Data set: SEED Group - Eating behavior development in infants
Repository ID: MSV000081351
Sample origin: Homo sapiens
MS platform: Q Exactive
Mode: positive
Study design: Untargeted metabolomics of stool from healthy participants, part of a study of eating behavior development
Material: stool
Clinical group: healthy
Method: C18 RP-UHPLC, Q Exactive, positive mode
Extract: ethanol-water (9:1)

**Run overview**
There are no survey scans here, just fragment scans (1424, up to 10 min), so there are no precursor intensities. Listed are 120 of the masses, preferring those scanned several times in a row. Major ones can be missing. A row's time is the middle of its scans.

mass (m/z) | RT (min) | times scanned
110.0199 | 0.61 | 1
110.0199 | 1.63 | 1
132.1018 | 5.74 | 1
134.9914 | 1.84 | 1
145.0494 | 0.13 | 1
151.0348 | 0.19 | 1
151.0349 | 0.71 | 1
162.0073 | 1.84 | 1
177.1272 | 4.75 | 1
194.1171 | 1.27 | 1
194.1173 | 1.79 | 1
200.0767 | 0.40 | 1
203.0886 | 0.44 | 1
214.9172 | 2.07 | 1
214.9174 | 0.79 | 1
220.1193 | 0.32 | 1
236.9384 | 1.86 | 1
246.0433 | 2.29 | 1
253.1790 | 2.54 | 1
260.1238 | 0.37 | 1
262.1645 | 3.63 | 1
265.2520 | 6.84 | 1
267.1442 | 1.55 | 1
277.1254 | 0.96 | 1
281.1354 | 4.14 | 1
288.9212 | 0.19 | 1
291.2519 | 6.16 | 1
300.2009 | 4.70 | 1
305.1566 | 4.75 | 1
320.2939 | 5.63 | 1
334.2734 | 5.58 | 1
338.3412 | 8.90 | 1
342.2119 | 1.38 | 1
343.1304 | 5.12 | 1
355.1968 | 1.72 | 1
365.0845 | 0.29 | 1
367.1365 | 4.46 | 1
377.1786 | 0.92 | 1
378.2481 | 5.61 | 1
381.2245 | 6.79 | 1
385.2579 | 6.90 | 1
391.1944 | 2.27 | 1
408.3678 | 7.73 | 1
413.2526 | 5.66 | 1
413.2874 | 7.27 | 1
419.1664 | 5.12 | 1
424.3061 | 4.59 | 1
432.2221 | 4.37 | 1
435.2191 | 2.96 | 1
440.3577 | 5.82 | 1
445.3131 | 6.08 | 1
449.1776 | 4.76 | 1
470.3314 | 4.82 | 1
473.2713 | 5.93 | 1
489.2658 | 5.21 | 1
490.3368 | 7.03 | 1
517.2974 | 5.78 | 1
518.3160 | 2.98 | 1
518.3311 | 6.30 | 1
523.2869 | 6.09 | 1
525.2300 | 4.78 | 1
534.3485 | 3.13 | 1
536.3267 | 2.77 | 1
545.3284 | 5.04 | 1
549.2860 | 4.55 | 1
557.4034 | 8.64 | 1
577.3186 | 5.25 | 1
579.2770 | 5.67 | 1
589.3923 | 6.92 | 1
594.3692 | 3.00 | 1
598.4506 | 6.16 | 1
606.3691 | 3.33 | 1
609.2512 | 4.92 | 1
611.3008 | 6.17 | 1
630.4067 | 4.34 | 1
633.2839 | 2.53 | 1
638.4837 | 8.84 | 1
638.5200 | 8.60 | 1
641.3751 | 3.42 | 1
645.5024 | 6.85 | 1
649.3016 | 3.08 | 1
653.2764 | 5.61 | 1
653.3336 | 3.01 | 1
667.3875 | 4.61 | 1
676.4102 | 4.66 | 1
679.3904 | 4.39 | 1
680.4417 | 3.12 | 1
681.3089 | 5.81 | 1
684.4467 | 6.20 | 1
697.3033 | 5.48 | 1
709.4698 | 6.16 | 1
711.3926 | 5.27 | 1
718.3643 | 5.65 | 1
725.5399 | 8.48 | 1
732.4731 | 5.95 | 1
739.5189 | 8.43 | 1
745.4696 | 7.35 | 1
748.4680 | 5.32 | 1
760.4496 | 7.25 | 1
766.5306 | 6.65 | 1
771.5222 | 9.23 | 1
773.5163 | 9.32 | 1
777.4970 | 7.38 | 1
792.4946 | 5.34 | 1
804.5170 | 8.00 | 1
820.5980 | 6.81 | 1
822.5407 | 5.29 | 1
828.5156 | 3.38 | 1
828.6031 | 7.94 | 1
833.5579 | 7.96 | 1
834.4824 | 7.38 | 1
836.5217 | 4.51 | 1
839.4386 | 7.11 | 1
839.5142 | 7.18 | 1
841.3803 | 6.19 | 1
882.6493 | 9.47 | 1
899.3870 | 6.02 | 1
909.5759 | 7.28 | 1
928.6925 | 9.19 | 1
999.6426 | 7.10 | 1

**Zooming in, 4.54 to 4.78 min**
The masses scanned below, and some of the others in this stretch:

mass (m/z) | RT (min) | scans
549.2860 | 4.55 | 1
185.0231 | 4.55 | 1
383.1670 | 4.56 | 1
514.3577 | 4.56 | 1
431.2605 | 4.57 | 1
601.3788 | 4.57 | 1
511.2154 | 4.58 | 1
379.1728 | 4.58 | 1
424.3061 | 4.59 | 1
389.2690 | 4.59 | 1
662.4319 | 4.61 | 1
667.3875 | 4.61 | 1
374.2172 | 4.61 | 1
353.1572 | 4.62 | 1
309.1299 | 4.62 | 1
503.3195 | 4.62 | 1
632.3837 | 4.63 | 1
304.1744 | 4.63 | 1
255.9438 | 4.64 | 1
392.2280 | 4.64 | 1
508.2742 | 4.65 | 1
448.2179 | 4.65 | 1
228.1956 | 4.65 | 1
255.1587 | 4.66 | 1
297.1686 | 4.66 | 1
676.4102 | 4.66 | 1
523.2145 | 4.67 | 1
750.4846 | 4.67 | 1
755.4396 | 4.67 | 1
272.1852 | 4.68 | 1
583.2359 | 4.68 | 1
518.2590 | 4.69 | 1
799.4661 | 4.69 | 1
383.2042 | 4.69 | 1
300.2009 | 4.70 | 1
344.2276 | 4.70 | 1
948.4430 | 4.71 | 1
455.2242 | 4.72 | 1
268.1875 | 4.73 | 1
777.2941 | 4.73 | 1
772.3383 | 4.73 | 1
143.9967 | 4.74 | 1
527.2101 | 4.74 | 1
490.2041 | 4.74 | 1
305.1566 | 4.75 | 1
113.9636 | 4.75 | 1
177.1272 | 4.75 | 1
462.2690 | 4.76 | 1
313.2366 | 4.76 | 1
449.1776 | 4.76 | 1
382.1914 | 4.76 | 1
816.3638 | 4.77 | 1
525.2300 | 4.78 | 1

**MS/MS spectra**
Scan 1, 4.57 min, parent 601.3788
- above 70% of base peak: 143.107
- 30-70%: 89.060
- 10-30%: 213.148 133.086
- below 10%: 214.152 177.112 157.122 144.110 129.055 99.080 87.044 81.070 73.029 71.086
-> Ion formula probably C28H57O13+.
Annotated peaks: 87.044 C4H7O2+; 89.060 C4H9O2+; 143.107 C8H15O2+; 177.112 C8H17O4+; 213.148 C12H21O3+

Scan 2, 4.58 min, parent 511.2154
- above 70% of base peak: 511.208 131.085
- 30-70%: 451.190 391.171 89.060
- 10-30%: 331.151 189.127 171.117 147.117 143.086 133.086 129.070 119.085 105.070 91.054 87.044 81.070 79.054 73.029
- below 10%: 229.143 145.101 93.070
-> Neutral losses: C6H12O6 to 331.151. Small ions: 171.117 C13H15+, 147.117 C11H15+, 145.101 C11H13+, 143.086 C11H11+, 131.085 C10H11+, 129.070 C10H9+, 119.085 C9H11+, 105.070 C8H9+, 93.070 C7H9+, 91.054 C7H7+, 89.060 C4H9O2+, 87.044 C4H7O2+, 81.070 C6H9+, 79.054 C6H7+, 73.029 C3H5O2+. Commonly read as 89.060 (polyethylene glycol unit), though other structures fit. No formula scored well. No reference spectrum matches.

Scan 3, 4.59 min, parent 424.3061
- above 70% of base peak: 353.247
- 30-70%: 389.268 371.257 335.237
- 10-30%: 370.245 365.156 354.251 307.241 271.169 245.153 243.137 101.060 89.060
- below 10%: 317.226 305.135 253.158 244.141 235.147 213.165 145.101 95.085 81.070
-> Tentatively 7-Ketodeoxycholic acid, CC(CCC(=O)O)C1CCC2C3C(=O)CC4CC(O)CCC4(C)C3CC(O)C12C (C24H38O5, [M+NH4]+).
Annotated peaks: 81.070 C6H9+; 95.085 C7H11+; 101.060 C5H9O2+; 145.101 C11H13+; 307.241 C23H31+; 335.237 C24H31O+; 353.247 C24H33O2+; 371.257 C24H35O3+ (loss of 2 H2O + NH3); 389.268 C24H37O4+ (loss of H2O + NH3)
Candidates for C24H38O5 [M+NH4]+, with the chance of each: 7-Ketodeoxycholic acid, CC(CCC(=O)O)C1CCC2C3C(=O)CC4CC(O)CCC4(C)C3CC(O)C12C: 0.63; other: 0.37

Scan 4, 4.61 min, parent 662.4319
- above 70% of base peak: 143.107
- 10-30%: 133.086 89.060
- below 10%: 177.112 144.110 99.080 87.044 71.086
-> [M+NH4]+ of C30H60O14, probably CCCCCC(=O)OCCOCCOCCOCCOCCOCCOCCOCCOCCOCCOCCOCCO.
Annotated peaks: 89.060 C4H9O2+ (piece *CCOCCO); 143.107 C8H15O2+ (piece *CCOC(=O)CCCCC)
Candidates for C30H60O14 [M+NH4]+, with the chance of each: CCCCCC(=O)OCCOCCOCCOCCOCCOCCOCCOCCOCCOCCOCCOCCO: 0.74; other: 0.26

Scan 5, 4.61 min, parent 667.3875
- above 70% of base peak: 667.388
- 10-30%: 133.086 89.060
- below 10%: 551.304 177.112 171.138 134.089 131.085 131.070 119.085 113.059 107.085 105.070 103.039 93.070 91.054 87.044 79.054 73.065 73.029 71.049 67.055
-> Appears at about the same time as scan 4, and the two masses fit one molecule, C30H60O14, as [M+NH4]+ there and [M+Na]+ here. Tentatively CCCCCC(=O)OCCOCCOCCOCCOCCOCCOCCOCCOCCOCCOCCOCCO (C30H60O14, [M+Na]+). This ion alone may not settle the call.
Annotated peaks: 67.055 C5H7+; 71.049 C4H7O+; 73.029 C3H5O2+; 73.065 C4H9O+; 79.054 C6H7+; 87.044 C4H7O2+; 89.060 C4H9O2+; 91.054 C7H7+; 93.070 C7H9+; 103.039 C4H7O3+; 105.070 C8H9+; 107.085 C8H11+; 113.059 C6H9O2+; 119.085 C9H11+; 131.070 C6H11O3+; 131.085 C10H11+; 171.138 C10H19O2+; 177.112 C8H17O4+; 551.304 C24H48NaO12+; 667.388 precursor

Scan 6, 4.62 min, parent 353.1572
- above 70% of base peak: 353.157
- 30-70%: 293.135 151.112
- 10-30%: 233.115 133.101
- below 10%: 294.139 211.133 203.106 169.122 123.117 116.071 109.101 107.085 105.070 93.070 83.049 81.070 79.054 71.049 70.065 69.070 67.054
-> Neutral losses: C2H4O2 to 293.135. Small ions: 169.122 C10H17O2+, 151.112 C10H15O+, 123.117 C9H15+, 116.071 C5H10NO2+, 109.101 C8H13+, 107.085 C8H11+, 93.070 C7H9+, 81.070 C6H9+, 71.049 C4H7O+, 70.065 C4H8N+, 69.070 C5H9+, 67.054 C5H7+. No formula scored well. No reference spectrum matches.

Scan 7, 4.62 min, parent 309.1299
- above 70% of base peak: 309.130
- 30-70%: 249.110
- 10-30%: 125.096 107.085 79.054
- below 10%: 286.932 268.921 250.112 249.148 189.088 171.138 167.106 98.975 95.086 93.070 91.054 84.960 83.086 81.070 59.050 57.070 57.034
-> Ion formula probably C14H22NaO6+.
Annotated peaks: 57.034 C3H5O+; 57.070 C4H9+; 79.054 C6H7+; 81.070 C6H9+; 83.086 C6H11+; 91.054 C7H7+; 93.070 C7H9+; 95.086 C7H11+; 107.085 C8H11+; 125.096 C8H13O+; 167.106 C10H15O2+; 171.138 C10H19O2+; 189.088 C10H14NaO2+; 249.110 C12H18NaO4+ (loss of C2H4O2); 309.130 precursor

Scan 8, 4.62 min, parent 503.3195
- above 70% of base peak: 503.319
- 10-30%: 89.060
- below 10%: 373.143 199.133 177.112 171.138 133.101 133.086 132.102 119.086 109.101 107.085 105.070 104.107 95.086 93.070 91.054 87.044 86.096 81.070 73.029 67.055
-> Small ions: 132.102 C6H14NO2+, 119.086 C9H11+, 109.101 C8H13+, 107.085 C8H11+, 105.070 C8H9+, 104.107 C5H14NO+, 95.086 C7H11+, 93.070 C7H9+, 91.054 C7H7+, 89.060 C4H9O2+, 87.044 C4H7O2+, 86.096 C5H12N+, 81.070 C6H9+, 73.029 C3H5O2+, 67.055 C5H7+. Commonly read as 89.060 (polyethylene glycol unit), 86.096 (leucine or isoleucine immonium), though other structures fit. No formula scored well. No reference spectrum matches.

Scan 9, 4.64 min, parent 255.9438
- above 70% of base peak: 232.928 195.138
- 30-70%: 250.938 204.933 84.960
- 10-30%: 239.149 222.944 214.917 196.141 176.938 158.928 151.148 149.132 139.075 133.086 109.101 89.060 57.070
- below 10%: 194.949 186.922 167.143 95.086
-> Likely inorganic or metal-containing ion. A better scan would help confirm this.

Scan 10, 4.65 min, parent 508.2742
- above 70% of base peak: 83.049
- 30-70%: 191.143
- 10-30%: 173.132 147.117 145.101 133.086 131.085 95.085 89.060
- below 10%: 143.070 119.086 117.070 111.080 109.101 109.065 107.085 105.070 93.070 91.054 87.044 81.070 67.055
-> Likely formula C23H38O11 ([M+NH4]+, ion C23H42NO11+).
Annotated peaks: 67.055 C5H7+; 81.070 C6H9+; 83.049 C5H7O+; 87.044 C4H7O2+; 89.060 C4H9O2+; 91.054 C7H7+; 93.070 C7H9+; 95.085 C7H11+; 105.070 C8H9+; 107.085 C8H11+; 109.065 C7H9O+; 109.101 C8H13+; 111.080 C7H11O+; 117.070 C9H9+; 119.086 C9H11+; 131.085 C10H11+; 143.070 C7H11O3+; 145.101 C11H13+; 147.117 C11H15+; 173.132 C13H17+; 191.143 C13H19O+

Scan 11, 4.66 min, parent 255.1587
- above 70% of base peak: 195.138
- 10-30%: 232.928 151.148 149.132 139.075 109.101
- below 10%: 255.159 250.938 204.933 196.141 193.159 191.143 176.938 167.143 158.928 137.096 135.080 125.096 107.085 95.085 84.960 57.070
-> Likely formula C14H22O4 ([M+H]+, ion C14H23O4+).
Annotated peaks: 57.070 C4H9+; 95.085 C7H11+; 109.101 C8H13+; 125.096 C8H13O+; 135.080 C9H11O+; 137.096 C9H13O+; 139.075 C8H11O2+; 149.132 C11H17+; 151.148 C11H19+; 167.143 C11H19O+ (loss of C3H4O3); 195.138 C12H19O2+ (loss of C2H4O2); 255.159 precursor

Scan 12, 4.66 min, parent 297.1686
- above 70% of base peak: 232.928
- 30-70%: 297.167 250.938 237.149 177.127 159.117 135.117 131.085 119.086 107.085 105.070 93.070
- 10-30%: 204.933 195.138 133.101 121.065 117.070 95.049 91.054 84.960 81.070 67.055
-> Ion formula probably C16H25O5+. This ion alone may not settle the call.
Annotated peaks: 67.055 C5H7+; 81.070 C6H9+; 91.054 C7H7+; 93.070 C7H9+; 95.049 C6H7O+; 105.070 C8H9+; 107.085 C8H11+; 117.070 C9H9+; 119.086 C9H11+; 121.065 C8H9O+; 131.085 C10H11+; 135.117 C10H15+; 159.117 C12H15+; 177.127 C12H17O+; 195.138 C12H19O2+; 237.149 C14H21O3+ (loss of C2H4O2); 297.167 precursor

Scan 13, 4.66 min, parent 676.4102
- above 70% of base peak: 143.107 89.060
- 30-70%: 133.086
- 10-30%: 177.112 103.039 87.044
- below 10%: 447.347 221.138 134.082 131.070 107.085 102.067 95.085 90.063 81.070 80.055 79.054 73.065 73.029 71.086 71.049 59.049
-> [M+NH4]+ of C30H58O15, probably CCCCCC(=O)OCCOCCOCCOCCOCCOCCOCCOCCOCCOCCOCCOCC(=O)O.
Annotated peaks: 73.029 C3H5O2+; 73.065 C4H9O+; 87.044 C4H7O2+; 89.060 C4H9O2+; 103.039 C4H7O3+ (piece *CCOCC(=O)O); 131.070 C6H11O3+; 143.107 C8H15O2+ (piece *CCOC(=O)CCCCC); 177.112 C8H17O4+
Candidates for C30H58O15 [M+NH4]+, with the chance of each: CCCCCC(=O)OCCOCCOCCOCCOCCOCCOCCOCCOCCOCCOCCOCC(=O)O: 0.72; other: 0.28

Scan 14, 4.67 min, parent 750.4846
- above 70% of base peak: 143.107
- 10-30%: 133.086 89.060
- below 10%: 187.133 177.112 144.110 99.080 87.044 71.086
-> Likely formula C34H68O16 ([M+NH4]+, ion C34H72NO16+).
Annotated peaks: 87.044 C4H7O2+; 89.060 C4H9O2+; 143.107 C8H15O2+
Candidates for C34H68O16 [M+NH4]+, with the chance of each: CCCCCC(=O)OCCOCCOCCOCCOCCOCCOCCOCCOCCOCCOCCOCCOCCOCCO (in silico): 0.20; other: 0.80

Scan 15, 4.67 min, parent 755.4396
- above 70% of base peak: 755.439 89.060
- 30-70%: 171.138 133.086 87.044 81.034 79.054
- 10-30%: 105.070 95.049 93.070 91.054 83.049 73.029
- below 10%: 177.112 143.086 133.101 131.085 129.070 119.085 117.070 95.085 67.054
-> Comes out with scan 14, and together they fit one molecule, C34H68O16, as [M+NH4]+ there and [M+Na]+ here. The ion is then C34H68NaO16+.
Annotated peaks: 67.054 C5H7+; 73.029 C3H5O2+; 79.054 C6H7+; 81.034 C5H5O+; 83.049 C5H7O+; 87.044 C4H7O2+; 89.060 C4H9O2+; 91.054 C7H7+; 93.070 C7H9+; 95.049 C6H7O+; 95.085 C7H11+; 105.070 C8H9+; 117.070 C9H9+; 119.085 C9H11+; 129.070 C10H9+; 131.085 C10H11+; 143.086 C11H11+; 171.138 C10H19O2+; 177.112 C8H17O4+; 755.439 precursor

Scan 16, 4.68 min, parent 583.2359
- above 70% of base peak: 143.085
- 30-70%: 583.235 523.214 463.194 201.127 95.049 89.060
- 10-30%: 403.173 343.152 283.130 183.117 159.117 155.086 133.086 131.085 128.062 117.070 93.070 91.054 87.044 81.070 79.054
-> Ion formula probably C26H40NaO13+.
Annotated peaks: 79.054 C6H7+; 81.070 C6H9+; 87.044 C4H7O2+; 89.060 C4H9O2+; 91.054 C7H7+; 93.070 C7H9+; 95.049 C6H7O+; 117.070 C9H9+; 128.062 C10H8+•; 131.085 C10H11+; 143.085 C11H11+; 155.086 C12H11+; 159.117 C12H15+; 183.117 C14H15+; 201.127 C14H17O+; 283.130 C16H20NaO3+; 343.152 C18H24NaO5+; 403.173 C20H28NaO7+; 523.214 C24H36NaO11+ (loss of C2H4O2); 583.235 precursor

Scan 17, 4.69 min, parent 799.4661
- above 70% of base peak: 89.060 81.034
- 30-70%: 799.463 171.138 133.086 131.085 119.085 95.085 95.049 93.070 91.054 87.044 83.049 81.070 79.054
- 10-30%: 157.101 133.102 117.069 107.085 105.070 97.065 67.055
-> Likely formula C36H72O17 ([M+Na]+, ion C36H72NaO17+). This ion alone may not settle the call.
Annotated peaks: 67.055 C5H7+; 79.054 C6H7+; 81.034 C5H5O+; 81.070 C6H9+; 83.049 C5H7O+; 87.044 C4H7O2+; 89.060 C4H9O2+; 91.054 C7H7+; 93.070 C7H9+; 95.049 C6H7O+; 95.085 C7H11+; 97.065 C6H9O+; 105.070 C8H9+; 107.085 C8H11+; 117.069 C9H9+; 119.085 C9H11+; 131.085 C10H11+; 157.101 C12H13+; 171.138 C10H19O2+; 799.463 precursor

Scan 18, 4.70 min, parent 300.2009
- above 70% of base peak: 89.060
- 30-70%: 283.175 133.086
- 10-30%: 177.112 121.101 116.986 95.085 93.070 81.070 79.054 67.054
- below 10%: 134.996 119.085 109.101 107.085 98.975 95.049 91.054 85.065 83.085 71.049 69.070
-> Ion formula probably C12H30NO7+.
Annotated peaks: 67.054 C5H7+; 69.070 C5H9+; 71.049 C4H7O+; 79.054 C6H7+; 81.070 C6H9+; 83.085 C6H11+; 85.065 C5H9O+; 89.060 C4H9O2+; 91.054 C7H7+; 93.070 C7H9+; 95.049 C6H7O+; 95.085 C7H11+; 107.085 C8H11+; 109.101 C8H13+; 119.085 C9H11+; 121.101 C9H13+; 283.175 C12H27O7+ (loss of NH3)
Candidates for C12H26O7 [M+NH4]+, with the chance of each: Hexaethylene glycol, OCCOCCOCCOCCOCCOCCO: 0.25; other: 0.75

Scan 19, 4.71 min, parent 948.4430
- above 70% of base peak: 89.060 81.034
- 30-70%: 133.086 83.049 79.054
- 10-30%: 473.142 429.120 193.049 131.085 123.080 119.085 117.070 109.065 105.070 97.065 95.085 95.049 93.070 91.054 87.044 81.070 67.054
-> Likely formula C44H66O21 ([M+NH4]+, ion C44H70NO21+). A better scan would help confirm this.
Annotated peaks: 67.054 C5H7+; 79.054 C6H7+; 81.034 C5H5O+; 81.070 C6H9+; 83.049 C5H7O+; 87.044 C4H7O2+; 89.060 C4H9O2+; 91.054 C7H7+; 93.070 C7H9+; 95.049 C6H7O+; 95.085 C7H11+; 97.065 C6H9O+; 105.070 C8H9+; 109.065 C7H9O+; 117.070 C9H9+; 119.085 C9H11+; 123.080 C8H11O+; 131.085 C10H11+; 193.049 C10H9O4+; 429.120 C22H21O9+; 473.142 C24H25O10+

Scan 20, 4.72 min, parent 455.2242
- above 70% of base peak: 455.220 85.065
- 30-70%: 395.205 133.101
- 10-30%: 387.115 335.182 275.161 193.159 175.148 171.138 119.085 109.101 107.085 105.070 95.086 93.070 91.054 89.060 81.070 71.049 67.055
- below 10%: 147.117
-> Neutral losses: C6H12O6 to 275.161. Small ions: 147.117 C11H15+, 119.085 C9H11+, 109.101 C8H13+, 107.085 C8H11+, 105.070 C8H9+, 95.086 C7H11+, 93.070 C7H9+, 91.054 C7H7+, 89.060 C4H9O2+, 85.065 C5H9O+, 81.070 C6H9+, 71.049 C4H7O+, 67.055 C5H7+. Commonly read as 91.054 (benzyl or tropylium), 89.060 (polyethylene glycol unit), though other structures fit. Tentative formulas, best first: C21H36NaO9+ 0.20. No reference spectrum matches.

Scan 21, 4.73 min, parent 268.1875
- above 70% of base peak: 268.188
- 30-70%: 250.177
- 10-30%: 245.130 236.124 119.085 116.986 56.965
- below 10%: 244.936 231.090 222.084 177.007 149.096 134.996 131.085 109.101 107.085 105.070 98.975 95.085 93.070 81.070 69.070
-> Ion formula C13H27NNaO3+; adduct and structure open. This ion alone may not settle the call.

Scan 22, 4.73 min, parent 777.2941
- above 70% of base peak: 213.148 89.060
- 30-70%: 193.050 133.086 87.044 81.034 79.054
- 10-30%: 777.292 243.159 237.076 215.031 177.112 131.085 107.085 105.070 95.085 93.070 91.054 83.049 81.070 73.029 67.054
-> Ion formula probably C36H50NaO17+. This ion alone may not settle the call.
Annotated peaks: 67.054 C5H7+; 73.029 C3H5O2+; 79.054 C6H7+; 81.034 C5H5O+; 81.070 C6H9+; 83.049 C5H7O+; 87.044 C4H7O2+; 89.060 C4H9O2+; 91.054 C7H7+; 93.070 C7H9+; 95.085 C7H11+; 105.070 C8H9+; 107.085 C8H11+; 131.085 C10H11+; 177.112 C8H17O4+; 193.050 C10H9O4+; 213.148 C12H21O3+; 215.031 C10H8NaO4+; 237.076 C12H13O5+; 243.159 C13H23O4+; 777.292 precursor

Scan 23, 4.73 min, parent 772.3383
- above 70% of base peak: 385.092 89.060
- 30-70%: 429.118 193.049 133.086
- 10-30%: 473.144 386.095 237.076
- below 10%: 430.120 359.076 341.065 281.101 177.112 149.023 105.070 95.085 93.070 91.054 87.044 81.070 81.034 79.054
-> Ion formula probably C36H54NO17+.
Annotated peaks: 79.054 C6H7+; 81.034 C5H5O+; 87.044 C4H7O2+; 89.060 C4H9O2+; 91.054 C7H7+; 93.070 C7H9+; 95.085 C7H11+; 149.023 C8H5O3+; 177.112 C8H17O4+; 193.049 C10H9O4+; 237.076 C12H13O5+; 281.101 C14H17O6+; 341.065 C18H13O7+; 385.092 C20H17O8+
Candidates for C36H50O17 [M+NH4]+, with the chance of each: O=C(OCCOCCOCCOCCO)c1ccc(C(=O)OCCOCCOC(=O)c2ccc(C(=O)OCCOCCOCCOCCO)cc2)cc1 (in silico): 0.10; other: 0.90

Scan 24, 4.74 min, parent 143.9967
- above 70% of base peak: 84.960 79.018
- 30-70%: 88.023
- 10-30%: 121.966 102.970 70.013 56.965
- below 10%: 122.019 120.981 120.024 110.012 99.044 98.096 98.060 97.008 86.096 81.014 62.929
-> Small ions: 79.018 C5H3O+. No formula scored well. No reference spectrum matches.

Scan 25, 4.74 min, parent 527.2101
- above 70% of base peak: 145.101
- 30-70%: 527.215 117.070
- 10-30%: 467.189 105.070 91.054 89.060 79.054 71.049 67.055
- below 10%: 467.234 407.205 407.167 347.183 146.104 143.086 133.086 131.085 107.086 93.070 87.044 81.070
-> Neutral losses: C2H4O2 to 467.189. Small ions: 145.101 C11H13+, 143.086 C11H11+, 131.085 C10H11+, 117.070 C9H9+, 107.086 C8H11+, 105.070 C8H9+, 93.070 C7H9+, 91.054 C7H7+, 89.060 C4H9O2+, 87.044 C4H7O2+, 81.070 C6H9+, 79.054 C6H7+, 71.049 C4H7O+, 67.055 C5H7+. Commonly read as 91.054 (benzyl or tropylium), 89.060 (polyethylene glycol unit), though other structures fit. Tentative formulas, best first: C23H36NaO12+ 0.22; C29H35O7S+ 0.11. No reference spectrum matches.

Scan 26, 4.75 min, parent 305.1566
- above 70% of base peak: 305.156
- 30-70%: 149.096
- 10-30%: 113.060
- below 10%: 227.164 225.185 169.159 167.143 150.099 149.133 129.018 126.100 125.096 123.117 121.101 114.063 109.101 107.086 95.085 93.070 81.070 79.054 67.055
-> [M+Na]+ of C12H26O7, probably Hexaethylene glycol, OCCOCCOCCOCCOCCOCCO. This ion alone may not settle the call.
Annotated peaks: 81.070 C6H9+; 95.085 C7H11+; 107.086 C8H11+; 109.101 C8H13+; 113.060 C6H9O2+; 125.096 C8H13O+; 129.018 C5H5O4+; 149.096 C10H13O+; 167.143 C11H19O+; 305.156 precursor

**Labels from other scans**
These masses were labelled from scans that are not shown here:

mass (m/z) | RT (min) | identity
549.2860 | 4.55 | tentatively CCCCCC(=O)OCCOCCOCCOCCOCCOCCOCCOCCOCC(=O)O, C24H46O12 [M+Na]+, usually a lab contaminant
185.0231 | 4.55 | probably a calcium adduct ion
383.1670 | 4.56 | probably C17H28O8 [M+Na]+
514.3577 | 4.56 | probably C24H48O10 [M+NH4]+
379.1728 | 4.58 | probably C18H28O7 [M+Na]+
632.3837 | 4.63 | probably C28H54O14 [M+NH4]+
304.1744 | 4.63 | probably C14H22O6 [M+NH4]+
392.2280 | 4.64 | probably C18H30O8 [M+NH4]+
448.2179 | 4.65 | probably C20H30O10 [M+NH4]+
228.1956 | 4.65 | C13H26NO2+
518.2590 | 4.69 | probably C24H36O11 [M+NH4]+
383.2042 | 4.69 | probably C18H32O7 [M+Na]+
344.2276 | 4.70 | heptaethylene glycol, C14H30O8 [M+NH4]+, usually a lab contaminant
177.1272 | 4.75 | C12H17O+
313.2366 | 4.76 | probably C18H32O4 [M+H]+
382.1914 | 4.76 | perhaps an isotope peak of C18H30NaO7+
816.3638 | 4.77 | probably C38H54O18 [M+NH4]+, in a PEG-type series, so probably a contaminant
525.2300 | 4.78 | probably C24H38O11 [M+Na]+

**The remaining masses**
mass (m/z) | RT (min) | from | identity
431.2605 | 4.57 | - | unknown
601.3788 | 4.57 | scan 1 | tentatively C28H57O13+
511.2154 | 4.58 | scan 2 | unknown
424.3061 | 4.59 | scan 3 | tentatively 7-Ketodeoxycholic acid, C24H38O5 [M+NH4]+
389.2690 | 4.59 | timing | probably [M+H-H2O]+ of the molecule that gives 424.3061 (tentatively 7-Ketodeoxycholic acid)
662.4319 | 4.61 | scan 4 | likely CCCCCC(=O)OCCOCCOCCOCCOCCOCCOCCOCCOCCOCCOCCOCCO, C30H60O14 [M+NH4]+, usually a lab contaminant
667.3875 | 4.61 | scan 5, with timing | probably [M+Na]+ of the molecule that gives 662.4319 (C30H60O14), usually a lab contaminant
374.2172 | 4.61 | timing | probably [M+NH4]+ of the molecule that gives 379.1728 (C18H28O7)
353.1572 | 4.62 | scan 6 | unknown
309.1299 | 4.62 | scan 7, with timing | probably [M+Na]+ of the molecule that gives 304.1744 (C14H22O6)
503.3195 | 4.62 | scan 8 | unknown
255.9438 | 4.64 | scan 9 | probably an inorganic or metal-containing ion
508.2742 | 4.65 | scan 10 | probably C23H38O11 [M+NH4]+
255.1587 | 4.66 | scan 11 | probably C14H22O4 [M+H]+
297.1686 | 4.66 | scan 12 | tentatively C16H25O5+
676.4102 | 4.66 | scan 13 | likely CCCCCC(=O)OCCOCCOCCOCCOCCOCCOCCOCCOCCOCCOCCOCC(=O)O, C30H58O15 [M+NH4]+, usually a lab contaminant
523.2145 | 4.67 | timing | probably [M+Na]+ of the molecule that gives 518.2590 (C24H36O11)
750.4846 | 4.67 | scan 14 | probably C34H68O16 [M+NH4]+
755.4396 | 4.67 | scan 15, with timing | probably [M+Na]+ of the molecule that gives 750.4846 (C34H68O16)
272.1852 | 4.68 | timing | probably [M+NH4]+ of the molecule that gives 255.1587 (C14H22O4)
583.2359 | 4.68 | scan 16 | tentatively C26H40NaO13+
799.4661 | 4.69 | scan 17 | probably C36H72O17 [M+Na]+
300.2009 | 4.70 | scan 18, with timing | probably [M+NH4]+ of the molecule that gives 305.1566 (likely Hexaethylene glycol), usually a lab contaminant
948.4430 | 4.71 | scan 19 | probably C44H66O21 [M+NH4]+, in a PEG-type series, so probably a contaminant
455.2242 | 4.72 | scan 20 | unknown
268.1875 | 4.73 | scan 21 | probably C13H27NNaO3+
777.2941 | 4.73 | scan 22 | tentatively C36H50NaO17+
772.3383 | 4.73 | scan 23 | tentatively C36H54NO17+, in a PEG-type series, so probably a contaminant
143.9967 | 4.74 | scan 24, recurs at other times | unknown (perhaps background, or a peak's tail)
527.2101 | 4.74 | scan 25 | unknown
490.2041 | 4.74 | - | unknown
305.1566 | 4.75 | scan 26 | likely Hexaethylene glycol, C12H26O7 [M+Na]+, usually a lab contaminant
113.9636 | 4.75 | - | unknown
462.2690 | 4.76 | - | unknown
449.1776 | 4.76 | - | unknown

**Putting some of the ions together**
- At 4.58 min, 2 masses probably come from one molecule, C18H28O7: 379.1728 [M+Na]+ and 374.2172 [M+NH4]+.
- At 4.59 min, 2 masses probably come from one molecule, tentatively 7-Ketodeoxycholic acid (C24H38O5): 424.3061 [M+NH4]+ and 389.2690 [M+H-H2O]+.
- At 4.61 min, 2 masses probably come from one molecule, likely CCCCCC(=O)OCCOCCOCCOCCOCCOCCOCCOCCOCCOCCOCCOCCO (C30H60O14), usually a lab contaminant: 662.4319 [M+NH4]+ and 667.3875 [M+Na]+.
- At 4.63 min, 2 masses probably come from one molecule, C14H22O6: 304.1744 [M+NH4]+ and 309.1299 [M+Na]+.
- At 4.66 min, 2 masses probably come from one molecule, C14H22O4: 255.1587 [M+H]+ and 272.1852 [M+NH4]+.
- At 4.67 min, 2 masses probably come from one molecule, C34H68O16: 750.4846 [M+NH4]+ and 755.4396 [M+Na]+.
- At 4.69 min, 2 masses probably come from one molecule, C24H36O11: 518.2590 [M+NH4]+ and 523.2145 [M+Na]+.
- At 4.75 min, 2 masses probably come from one molecule, likely Hexaethylene glycol (C12H26O7), usually a lab contaminant: 305.1566 [M+Na]+ and 300.2009 [M+NH4]+.